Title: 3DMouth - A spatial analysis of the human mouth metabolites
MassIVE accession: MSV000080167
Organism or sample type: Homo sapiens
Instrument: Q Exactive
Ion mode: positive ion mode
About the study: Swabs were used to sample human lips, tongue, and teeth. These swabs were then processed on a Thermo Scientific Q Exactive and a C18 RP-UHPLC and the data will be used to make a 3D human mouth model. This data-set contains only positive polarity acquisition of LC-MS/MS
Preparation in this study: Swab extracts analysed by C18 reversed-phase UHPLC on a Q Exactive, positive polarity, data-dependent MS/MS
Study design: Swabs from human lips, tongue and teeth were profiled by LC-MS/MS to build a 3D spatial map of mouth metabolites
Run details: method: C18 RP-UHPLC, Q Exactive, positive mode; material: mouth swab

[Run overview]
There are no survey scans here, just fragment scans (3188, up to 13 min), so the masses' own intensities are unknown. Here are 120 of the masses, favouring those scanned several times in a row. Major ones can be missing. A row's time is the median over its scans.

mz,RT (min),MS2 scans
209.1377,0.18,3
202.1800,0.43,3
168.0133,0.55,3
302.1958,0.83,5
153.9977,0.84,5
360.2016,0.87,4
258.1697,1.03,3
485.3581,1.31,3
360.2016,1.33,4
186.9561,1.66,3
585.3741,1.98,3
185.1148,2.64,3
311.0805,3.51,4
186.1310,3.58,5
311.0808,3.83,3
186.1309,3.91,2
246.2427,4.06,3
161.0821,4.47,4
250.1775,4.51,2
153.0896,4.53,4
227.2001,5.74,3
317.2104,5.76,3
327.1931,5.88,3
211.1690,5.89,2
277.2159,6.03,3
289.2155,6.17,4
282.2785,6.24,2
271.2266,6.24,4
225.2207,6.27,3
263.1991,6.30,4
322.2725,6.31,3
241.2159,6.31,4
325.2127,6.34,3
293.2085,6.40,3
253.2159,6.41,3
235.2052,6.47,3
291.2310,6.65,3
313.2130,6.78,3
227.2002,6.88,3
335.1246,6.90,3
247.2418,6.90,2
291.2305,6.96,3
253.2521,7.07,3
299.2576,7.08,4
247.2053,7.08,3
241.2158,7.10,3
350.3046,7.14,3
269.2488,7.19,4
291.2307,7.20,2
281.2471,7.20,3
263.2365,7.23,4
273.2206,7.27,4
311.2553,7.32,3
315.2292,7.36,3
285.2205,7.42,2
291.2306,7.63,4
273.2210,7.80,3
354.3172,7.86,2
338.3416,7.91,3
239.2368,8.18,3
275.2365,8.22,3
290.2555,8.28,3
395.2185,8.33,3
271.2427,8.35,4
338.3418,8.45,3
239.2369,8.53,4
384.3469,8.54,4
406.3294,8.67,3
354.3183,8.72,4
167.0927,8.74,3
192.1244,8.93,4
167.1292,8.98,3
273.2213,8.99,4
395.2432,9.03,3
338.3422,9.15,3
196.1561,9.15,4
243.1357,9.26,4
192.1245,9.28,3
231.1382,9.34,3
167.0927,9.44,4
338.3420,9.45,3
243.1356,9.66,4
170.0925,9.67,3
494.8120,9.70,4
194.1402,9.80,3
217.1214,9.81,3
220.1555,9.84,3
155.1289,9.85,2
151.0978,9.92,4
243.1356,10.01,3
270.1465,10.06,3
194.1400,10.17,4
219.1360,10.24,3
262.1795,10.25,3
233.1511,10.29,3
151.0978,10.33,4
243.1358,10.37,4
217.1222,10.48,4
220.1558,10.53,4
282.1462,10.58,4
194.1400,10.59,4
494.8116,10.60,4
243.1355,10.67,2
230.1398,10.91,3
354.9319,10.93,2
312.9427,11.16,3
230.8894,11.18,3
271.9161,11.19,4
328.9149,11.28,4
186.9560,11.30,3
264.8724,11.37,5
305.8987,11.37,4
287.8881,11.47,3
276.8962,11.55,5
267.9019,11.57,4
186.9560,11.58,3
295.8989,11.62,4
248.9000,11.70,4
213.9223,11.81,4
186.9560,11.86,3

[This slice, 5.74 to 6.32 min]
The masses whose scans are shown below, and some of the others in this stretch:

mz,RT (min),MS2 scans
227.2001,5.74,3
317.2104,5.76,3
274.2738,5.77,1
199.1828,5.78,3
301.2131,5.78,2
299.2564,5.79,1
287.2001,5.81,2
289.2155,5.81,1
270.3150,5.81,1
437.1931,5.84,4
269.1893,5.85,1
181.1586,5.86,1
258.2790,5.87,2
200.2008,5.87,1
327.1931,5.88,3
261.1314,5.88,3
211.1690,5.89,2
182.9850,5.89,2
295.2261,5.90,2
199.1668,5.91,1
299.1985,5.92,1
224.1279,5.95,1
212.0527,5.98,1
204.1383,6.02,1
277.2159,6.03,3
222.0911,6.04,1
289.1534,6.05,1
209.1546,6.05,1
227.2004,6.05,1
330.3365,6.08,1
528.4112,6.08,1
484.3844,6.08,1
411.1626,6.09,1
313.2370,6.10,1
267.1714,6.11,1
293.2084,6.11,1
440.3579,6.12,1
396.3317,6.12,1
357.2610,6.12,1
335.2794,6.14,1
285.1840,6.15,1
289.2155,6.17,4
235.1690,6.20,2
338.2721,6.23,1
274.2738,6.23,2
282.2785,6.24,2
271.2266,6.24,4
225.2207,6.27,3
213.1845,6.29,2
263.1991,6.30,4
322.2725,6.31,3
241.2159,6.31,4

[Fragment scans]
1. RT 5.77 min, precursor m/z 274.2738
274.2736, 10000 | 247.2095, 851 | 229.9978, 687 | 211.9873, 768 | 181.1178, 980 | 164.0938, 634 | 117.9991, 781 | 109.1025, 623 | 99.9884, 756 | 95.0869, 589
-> The ion is C16H36NO2+.

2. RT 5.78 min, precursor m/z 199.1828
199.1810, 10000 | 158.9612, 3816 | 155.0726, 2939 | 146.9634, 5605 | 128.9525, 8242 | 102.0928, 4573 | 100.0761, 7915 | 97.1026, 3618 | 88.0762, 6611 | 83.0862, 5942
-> Small ions: 102.0928 C5H12NO+, 97.1026 C7H13+, 88.0762 C4H10NO+, 83.0862 C6H11+.

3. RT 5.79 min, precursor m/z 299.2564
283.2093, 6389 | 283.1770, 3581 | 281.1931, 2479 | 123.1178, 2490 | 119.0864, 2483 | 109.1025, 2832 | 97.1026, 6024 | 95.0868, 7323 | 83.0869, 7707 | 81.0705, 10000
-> Tentative composition C18H35O3+.
Possible structures for C18H34O3 [M+H]+ (probability):
  FA 18:1+1O, CCCCCCCCC1OC1CCCCCCCC(=O)O: 0.10
  other: 0.90
Fragment ions:
  123.1178: C9H15+
  119.0864: C9H11+
  109.1025: C8H13+
  97.1026: C7H13+
  95.0868: C7H11+
  83.0869: C6H11+
  81.0705: C6H9+

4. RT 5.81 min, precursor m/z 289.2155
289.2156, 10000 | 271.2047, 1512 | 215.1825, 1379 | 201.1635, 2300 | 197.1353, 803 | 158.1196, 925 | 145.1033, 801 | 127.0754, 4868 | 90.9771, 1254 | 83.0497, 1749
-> The ion is C19H29O2+.

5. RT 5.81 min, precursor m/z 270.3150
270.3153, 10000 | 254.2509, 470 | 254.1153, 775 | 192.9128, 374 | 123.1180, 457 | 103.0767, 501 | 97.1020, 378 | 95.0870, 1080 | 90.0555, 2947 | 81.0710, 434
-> Tentative composition C18H40N+.

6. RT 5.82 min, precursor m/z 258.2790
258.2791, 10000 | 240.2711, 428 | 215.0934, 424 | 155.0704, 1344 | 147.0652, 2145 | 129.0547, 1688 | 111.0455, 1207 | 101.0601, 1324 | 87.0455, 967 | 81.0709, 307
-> No confident match or formula.

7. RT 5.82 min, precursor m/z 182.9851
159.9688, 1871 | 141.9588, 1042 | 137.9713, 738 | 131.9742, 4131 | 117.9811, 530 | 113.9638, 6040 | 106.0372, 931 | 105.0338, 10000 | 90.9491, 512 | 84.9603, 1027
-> Reads as inorganic or metal-containing ion.

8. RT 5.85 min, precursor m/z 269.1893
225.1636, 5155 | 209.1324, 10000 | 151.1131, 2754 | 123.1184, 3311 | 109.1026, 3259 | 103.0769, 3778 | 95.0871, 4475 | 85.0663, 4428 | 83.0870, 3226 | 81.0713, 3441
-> Small ions: 151.1131 C10H15O+, 123.1184 C9H15+, 109.1026 C8H13+, 81.0713 C6H9+.

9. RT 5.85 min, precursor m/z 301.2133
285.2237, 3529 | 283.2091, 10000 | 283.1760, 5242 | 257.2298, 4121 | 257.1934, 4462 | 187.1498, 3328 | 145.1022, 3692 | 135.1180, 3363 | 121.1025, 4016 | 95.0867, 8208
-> Small ions: 135.1180 C10H15+, 121.1025 C9H13+, 95.0867 C7H11+.

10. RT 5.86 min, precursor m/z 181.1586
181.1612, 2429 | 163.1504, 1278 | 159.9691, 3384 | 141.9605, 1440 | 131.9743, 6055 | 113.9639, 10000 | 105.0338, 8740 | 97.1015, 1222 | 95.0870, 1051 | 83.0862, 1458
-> The ion is C12H21O+. This scan alone may not settle the call. Much of the strong signal is not assigned to this ion.

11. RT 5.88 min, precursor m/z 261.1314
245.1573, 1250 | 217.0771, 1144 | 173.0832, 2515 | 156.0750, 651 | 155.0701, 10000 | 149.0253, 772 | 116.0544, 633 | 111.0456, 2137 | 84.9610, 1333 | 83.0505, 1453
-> Tentative composition C12H21O6+. May be an in-source fragment.
Fragment ions:
  155.0701: C8H11O3+
  111.0456: C6H7O2+
  83.0505: C5H7O+

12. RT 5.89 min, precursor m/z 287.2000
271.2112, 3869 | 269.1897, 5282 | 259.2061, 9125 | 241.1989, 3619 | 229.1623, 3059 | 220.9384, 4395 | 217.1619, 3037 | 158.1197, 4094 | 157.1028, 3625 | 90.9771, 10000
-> Neutral losses: H2O to 269.1897, CO to 259.2061.

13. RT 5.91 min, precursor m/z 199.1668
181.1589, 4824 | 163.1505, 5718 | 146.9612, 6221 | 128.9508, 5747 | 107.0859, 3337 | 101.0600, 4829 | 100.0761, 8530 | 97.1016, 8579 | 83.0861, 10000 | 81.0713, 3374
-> Not annotated.

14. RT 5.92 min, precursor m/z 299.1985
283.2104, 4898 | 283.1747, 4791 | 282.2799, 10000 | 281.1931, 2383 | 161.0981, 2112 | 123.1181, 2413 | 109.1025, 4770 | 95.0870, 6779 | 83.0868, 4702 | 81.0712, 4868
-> Small ions: 123.1181 C9H15+, 109.1025 C8H13+, 95.0870 C7H11+, 83.0868 C6H11+, 81.0712 C6H9+.

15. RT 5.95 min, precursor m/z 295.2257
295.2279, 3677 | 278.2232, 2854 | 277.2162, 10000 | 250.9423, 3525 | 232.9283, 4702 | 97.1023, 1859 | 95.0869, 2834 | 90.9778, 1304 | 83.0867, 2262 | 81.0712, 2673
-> Likely formula C18H30O3 ([M+H]+, ion C18H31O3+).
Fragment ions:
  295.2279: C18H31O3+ precursor
  277.2162: C18H29O2+ (H2O lost)
  97.1023: C7H13+
  95.0869: C7H11+
  83.0867: C6H11+
  81.0712: C6H9+

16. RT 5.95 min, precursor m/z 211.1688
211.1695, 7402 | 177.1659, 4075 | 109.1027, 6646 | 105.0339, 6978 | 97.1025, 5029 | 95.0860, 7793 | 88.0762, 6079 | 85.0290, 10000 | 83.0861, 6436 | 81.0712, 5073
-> Likely formula C13H22O2 ([M+H]+, ion C13H23O2+).
Fragment ions:
  211.1695: C13H23O2+ precursor
  109.1027: C8H13+
  97.1025: C7H13+
  95.0860: C7H11+
  85.0290: C4H5O2+
  83.0861: C6H11+
  81.0712: C6H9+

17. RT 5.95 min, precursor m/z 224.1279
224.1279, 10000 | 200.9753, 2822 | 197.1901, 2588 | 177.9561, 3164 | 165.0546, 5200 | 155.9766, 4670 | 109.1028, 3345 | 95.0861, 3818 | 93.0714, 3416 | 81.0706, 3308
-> Tentative composition C12H18NO3+.

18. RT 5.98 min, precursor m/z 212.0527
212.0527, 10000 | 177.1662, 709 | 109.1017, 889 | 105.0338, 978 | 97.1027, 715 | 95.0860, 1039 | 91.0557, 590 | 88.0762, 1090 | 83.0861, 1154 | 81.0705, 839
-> Small ions: 88.0762 C4H10NO+.

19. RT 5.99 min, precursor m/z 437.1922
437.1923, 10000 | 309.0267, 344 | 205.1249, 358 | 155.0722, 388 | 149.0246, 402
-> Tentative composition C24H30NaO6+. This scan alone may not settle the call.

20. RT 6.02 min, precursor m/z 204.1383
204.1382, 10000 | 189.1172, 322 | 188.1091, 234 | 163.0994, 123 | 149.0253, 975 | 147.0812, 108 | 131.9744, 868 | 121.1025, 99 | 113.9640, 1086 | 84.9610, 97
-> Small ions: 121.1025 C9H13+.

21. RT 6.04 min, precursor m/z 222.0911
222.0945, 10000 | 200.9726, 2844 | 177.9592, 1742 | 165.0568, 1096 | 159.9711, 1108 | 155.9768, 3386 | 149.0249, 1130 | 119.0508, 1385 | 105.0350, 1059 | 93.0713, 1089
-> Likely iron adduct ion: FeC8H22O3+.

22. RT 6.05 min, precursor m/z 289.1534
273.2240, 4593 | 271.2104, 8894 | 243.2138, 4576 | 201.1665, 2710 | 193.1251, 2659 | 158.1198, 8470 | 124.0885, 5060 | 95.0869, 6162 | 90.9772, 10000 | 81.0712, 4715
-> Tentative composition C16H21N2O3+. This spectrum alone may not be enough to confirm it.

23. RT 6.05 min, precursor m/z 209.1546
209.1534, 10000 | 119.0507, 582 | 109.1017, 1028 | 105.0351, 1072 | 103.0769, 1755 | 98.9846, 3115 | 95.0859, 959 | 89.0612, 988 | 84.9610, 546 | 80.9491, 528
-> Tentative composition C13H21O2+. This spectrum alone may not be enough to confirm it.

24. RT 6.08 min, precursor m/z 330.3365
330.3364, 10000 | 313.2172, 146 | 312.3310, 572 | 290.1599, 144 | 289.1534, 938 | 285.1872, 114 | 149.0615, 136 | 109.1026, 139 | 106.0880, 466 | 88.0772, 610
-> Likely formula C20H40O2 ([M+NH4]+, ion C20H44NO2+).

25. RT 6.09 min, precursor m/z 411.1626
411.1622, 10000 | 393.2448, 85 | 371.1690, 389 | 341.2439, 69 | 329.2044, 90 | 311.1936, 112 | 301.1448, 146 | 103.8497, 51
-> Tentative composition C18H28NaO9+. This ion alone may not settle the call.

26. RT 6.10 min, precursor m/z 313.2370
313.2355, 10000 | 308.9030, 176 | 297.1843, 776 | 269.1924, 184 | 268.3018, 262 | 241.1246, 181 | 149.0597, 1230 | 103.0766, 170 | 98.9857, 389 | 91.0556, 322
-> Small ions: 103.0766 C5H11O2+, 91.0556 C7H7+. Possible markers: 91.0556 (benzyl or tropylium).

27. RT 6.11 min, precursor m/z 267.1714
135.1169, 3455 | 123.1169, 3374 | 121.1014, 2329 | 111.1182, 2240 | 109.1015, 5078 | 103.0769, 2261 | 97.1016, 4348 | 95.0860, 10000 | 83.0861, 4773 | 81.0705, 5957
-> Small ions: 135.1169 C10H15+, 123.1169 C9H15+, 121.1014 C9H13+, 111.1182 C8H15+, 109.1015 C8H13+, 97.1016 C7H13+, 95.0860 C7H11+, 83.0861 C6H11+, 81.0705 C6H9+. Tentative formulas, best first: C12H28O4P+ 0.46.

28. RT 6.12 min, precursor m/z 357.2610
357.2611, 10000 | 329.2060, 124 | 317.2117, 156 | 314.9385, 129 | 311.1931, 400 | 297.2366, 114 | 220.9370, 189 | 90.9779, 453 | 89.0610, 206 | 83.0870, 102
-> The ion is C18H38NaO5+. This ion alone may not settle the call.

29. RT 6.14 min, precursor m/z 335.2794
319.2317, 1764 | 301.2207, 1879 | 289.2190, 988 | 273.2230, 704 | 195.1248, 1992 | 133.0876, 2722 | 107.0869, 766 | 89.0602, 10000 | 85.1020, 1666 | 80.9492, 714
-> [M+H]+ of C18H38O5; a weak lead is 2-[2-[2-(2-decoxyethoxy)ethoxy]ethoxy]ethanol, CCCCCCCCCCOCCOCCOCCOCCO or something close to it. Class: Organooxygen compounds. This scan alone may not settle the call.
Fragment ions:
  195.1248: C8H19O5+
  107.0869: C8H11+
  85.1020: C6H13+

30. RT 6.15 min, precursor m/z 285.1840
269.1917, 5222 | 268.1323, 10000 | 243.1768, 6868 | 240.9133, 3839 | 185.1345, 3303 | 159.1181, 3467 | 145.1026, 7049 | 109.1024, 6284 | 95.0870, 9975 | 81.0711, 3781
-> Small ions: 159.1181 C12H15+, 145.1026 C11H13+, 109.1024 C8H13+, 95.0870 C7H11+, 81.0711 C6H9+.

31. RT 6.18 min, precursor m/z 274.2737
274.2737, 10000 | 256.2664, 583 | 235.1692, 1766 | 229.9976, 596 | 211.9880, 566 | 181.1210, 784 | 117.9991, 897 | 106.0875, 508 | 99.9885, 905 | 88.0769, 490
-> Tentative composition C16H36NO2+.

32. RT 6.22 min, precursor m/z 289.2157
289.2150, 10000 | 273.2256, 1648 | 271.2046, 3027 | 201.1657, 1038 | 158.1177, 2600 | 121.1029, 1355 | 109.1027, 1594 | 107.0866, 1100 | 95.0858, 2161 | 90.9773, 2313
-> Small ions: 109.1027 C8H13+, 107.0866 C8H11+, 95.0858 C7H11+.

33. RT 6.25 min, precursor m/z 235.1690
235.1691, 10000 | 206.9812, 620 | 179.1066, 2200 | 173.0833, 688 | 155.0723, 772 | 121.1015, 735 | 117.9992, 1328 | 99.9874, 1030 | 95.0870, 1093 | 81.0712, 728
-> Likely formula C15H22O2 ([M+H]+, ion C15H23O2+).

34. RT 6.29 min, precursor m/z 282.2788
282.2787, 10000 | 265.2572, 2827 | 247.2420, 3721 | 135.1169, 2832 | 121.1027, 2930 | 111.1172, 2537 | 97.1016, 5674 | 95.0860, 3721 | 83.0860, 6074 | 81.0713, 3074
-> Tentatively the lipid FA 18:1 amide (C18H35NO, [M+H]+).
Fragment ions:
  282.2787: C18H36NO+ precursor
  247.2420: C18H31+ (H2O + NH3 lost)
  135.1169: C10H15+
  121.1027: C9H13+
  111.1172: C8H15+
  97.1016: C7H13+
  95.0860: C7H11+
  83.0860: C6H11+
  81.0713: C6H9+

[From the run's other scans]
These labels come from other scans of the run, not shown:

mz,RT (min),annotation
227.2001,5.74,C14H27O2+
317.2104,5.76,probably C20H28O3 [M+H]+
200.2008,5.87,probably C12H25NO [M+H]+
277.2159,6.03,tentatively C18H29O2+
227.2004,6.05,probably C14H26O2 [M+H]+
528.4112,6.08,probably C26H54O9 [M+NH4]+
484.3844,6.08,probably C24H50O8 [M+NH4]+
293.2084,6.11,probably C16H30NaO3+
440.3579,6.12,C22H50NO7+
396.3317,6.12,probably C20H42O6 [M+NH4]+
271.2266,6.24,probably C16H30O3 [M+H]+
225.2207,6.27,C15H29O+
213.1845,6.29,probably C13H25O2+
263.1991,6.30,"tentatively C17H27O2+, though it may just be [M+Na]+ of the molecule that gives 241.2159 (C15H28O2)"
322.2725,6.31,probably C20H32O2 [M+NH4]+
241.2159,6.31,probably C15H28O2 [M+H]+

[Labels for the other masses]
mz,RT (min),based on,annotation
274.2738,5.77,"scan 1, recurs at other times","probably C16H36NO2+ (perhaps background, or a peak's tail)"
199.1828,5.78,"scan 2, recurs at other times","not assigned (perhaps background, or a peak's tail)"
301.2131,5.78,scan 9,not assigned
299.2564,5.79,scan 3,tentatively C18H35O3+
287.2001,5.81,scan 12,not assigned
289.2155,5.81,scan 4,probably C19H29O2+
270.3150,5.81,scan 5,tentatively C18H40N+
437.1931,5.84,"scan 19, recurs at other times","tentatively C24H30NaO6+ (perhaps background, or a peak's tail)"
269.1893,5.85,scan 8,not assigned
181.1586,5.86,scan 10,probably C12H21O+ (the spectrum may be mixed)
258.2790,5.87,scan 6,not assigned
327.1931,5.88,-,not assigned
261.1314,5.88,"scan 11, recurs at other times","tentatively C12H21O6+ (perhaps background, or a peak's tail)"
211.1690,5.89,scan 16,probably C13H22O2 [M+H]+
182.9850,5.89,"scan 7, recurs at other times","probably an inorganic or metal-containing ion (perhaps background, or a peak's tail)"
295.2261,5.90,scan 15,probably C18H30O3 [M+H]+
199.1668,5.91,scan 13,not assigned
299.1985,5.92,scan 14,not assigned
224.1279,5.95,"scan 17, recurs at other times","tentatively C12H18NO3+ (perhaps background, or a peak's tail)"
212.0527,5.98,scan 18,not assigned
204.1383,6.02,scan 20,not assigned
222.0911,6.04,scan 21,probably an iron adduct ion
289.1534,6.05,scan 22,tentatively C16H21N2O3+
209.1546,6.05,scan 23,tentatively C13H21O2+
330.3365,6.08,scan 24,probably C20H40O2 [M+NH4]+
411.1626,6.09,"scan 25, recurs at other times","tentatively C18H28NaO9+ (perhaps background, or a peak's tail)"
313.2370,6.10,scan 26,not assigned
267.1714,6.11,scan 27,not assigned
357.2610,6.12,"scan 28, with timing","probably [M+Na]+ of the molecule that gives 335.2794 (C18H38O5), usually a lab contaminant"
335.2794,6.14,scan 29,"tentatively 2-[2-[2-(2-decoxyethoxy)ethoxy]ethoxy]ethanol or an isomer, C18H38O5 [M+H]+, usually a lab contaminant"
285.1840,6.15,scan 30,not assigned
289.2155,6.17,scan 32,not assigned
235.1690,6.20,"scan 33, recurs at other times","probably C15H22O2 [M+H]+ (perhaps background, or a peak's tail)"
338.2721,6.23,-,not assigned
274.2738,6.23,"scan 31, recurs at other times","tentatively C16H36NO2+ (perhaps background, or a peak's tail)"
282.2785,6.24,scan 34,"tentatively FA 18:1 amide, C18H35NO [M+H]+, usually a lab contaminant"

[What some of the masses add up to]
- At 6.14 min, 2 masses probably come from one molecule, tentatively 2-[2-[2-(2-decoxyethoxy)ethoxy]ethoxy]ethanol or an isomer (C18H38O5), usually a lab contaminant: 335.2794 [M+H]+ and 357.2610 [M+Na]+.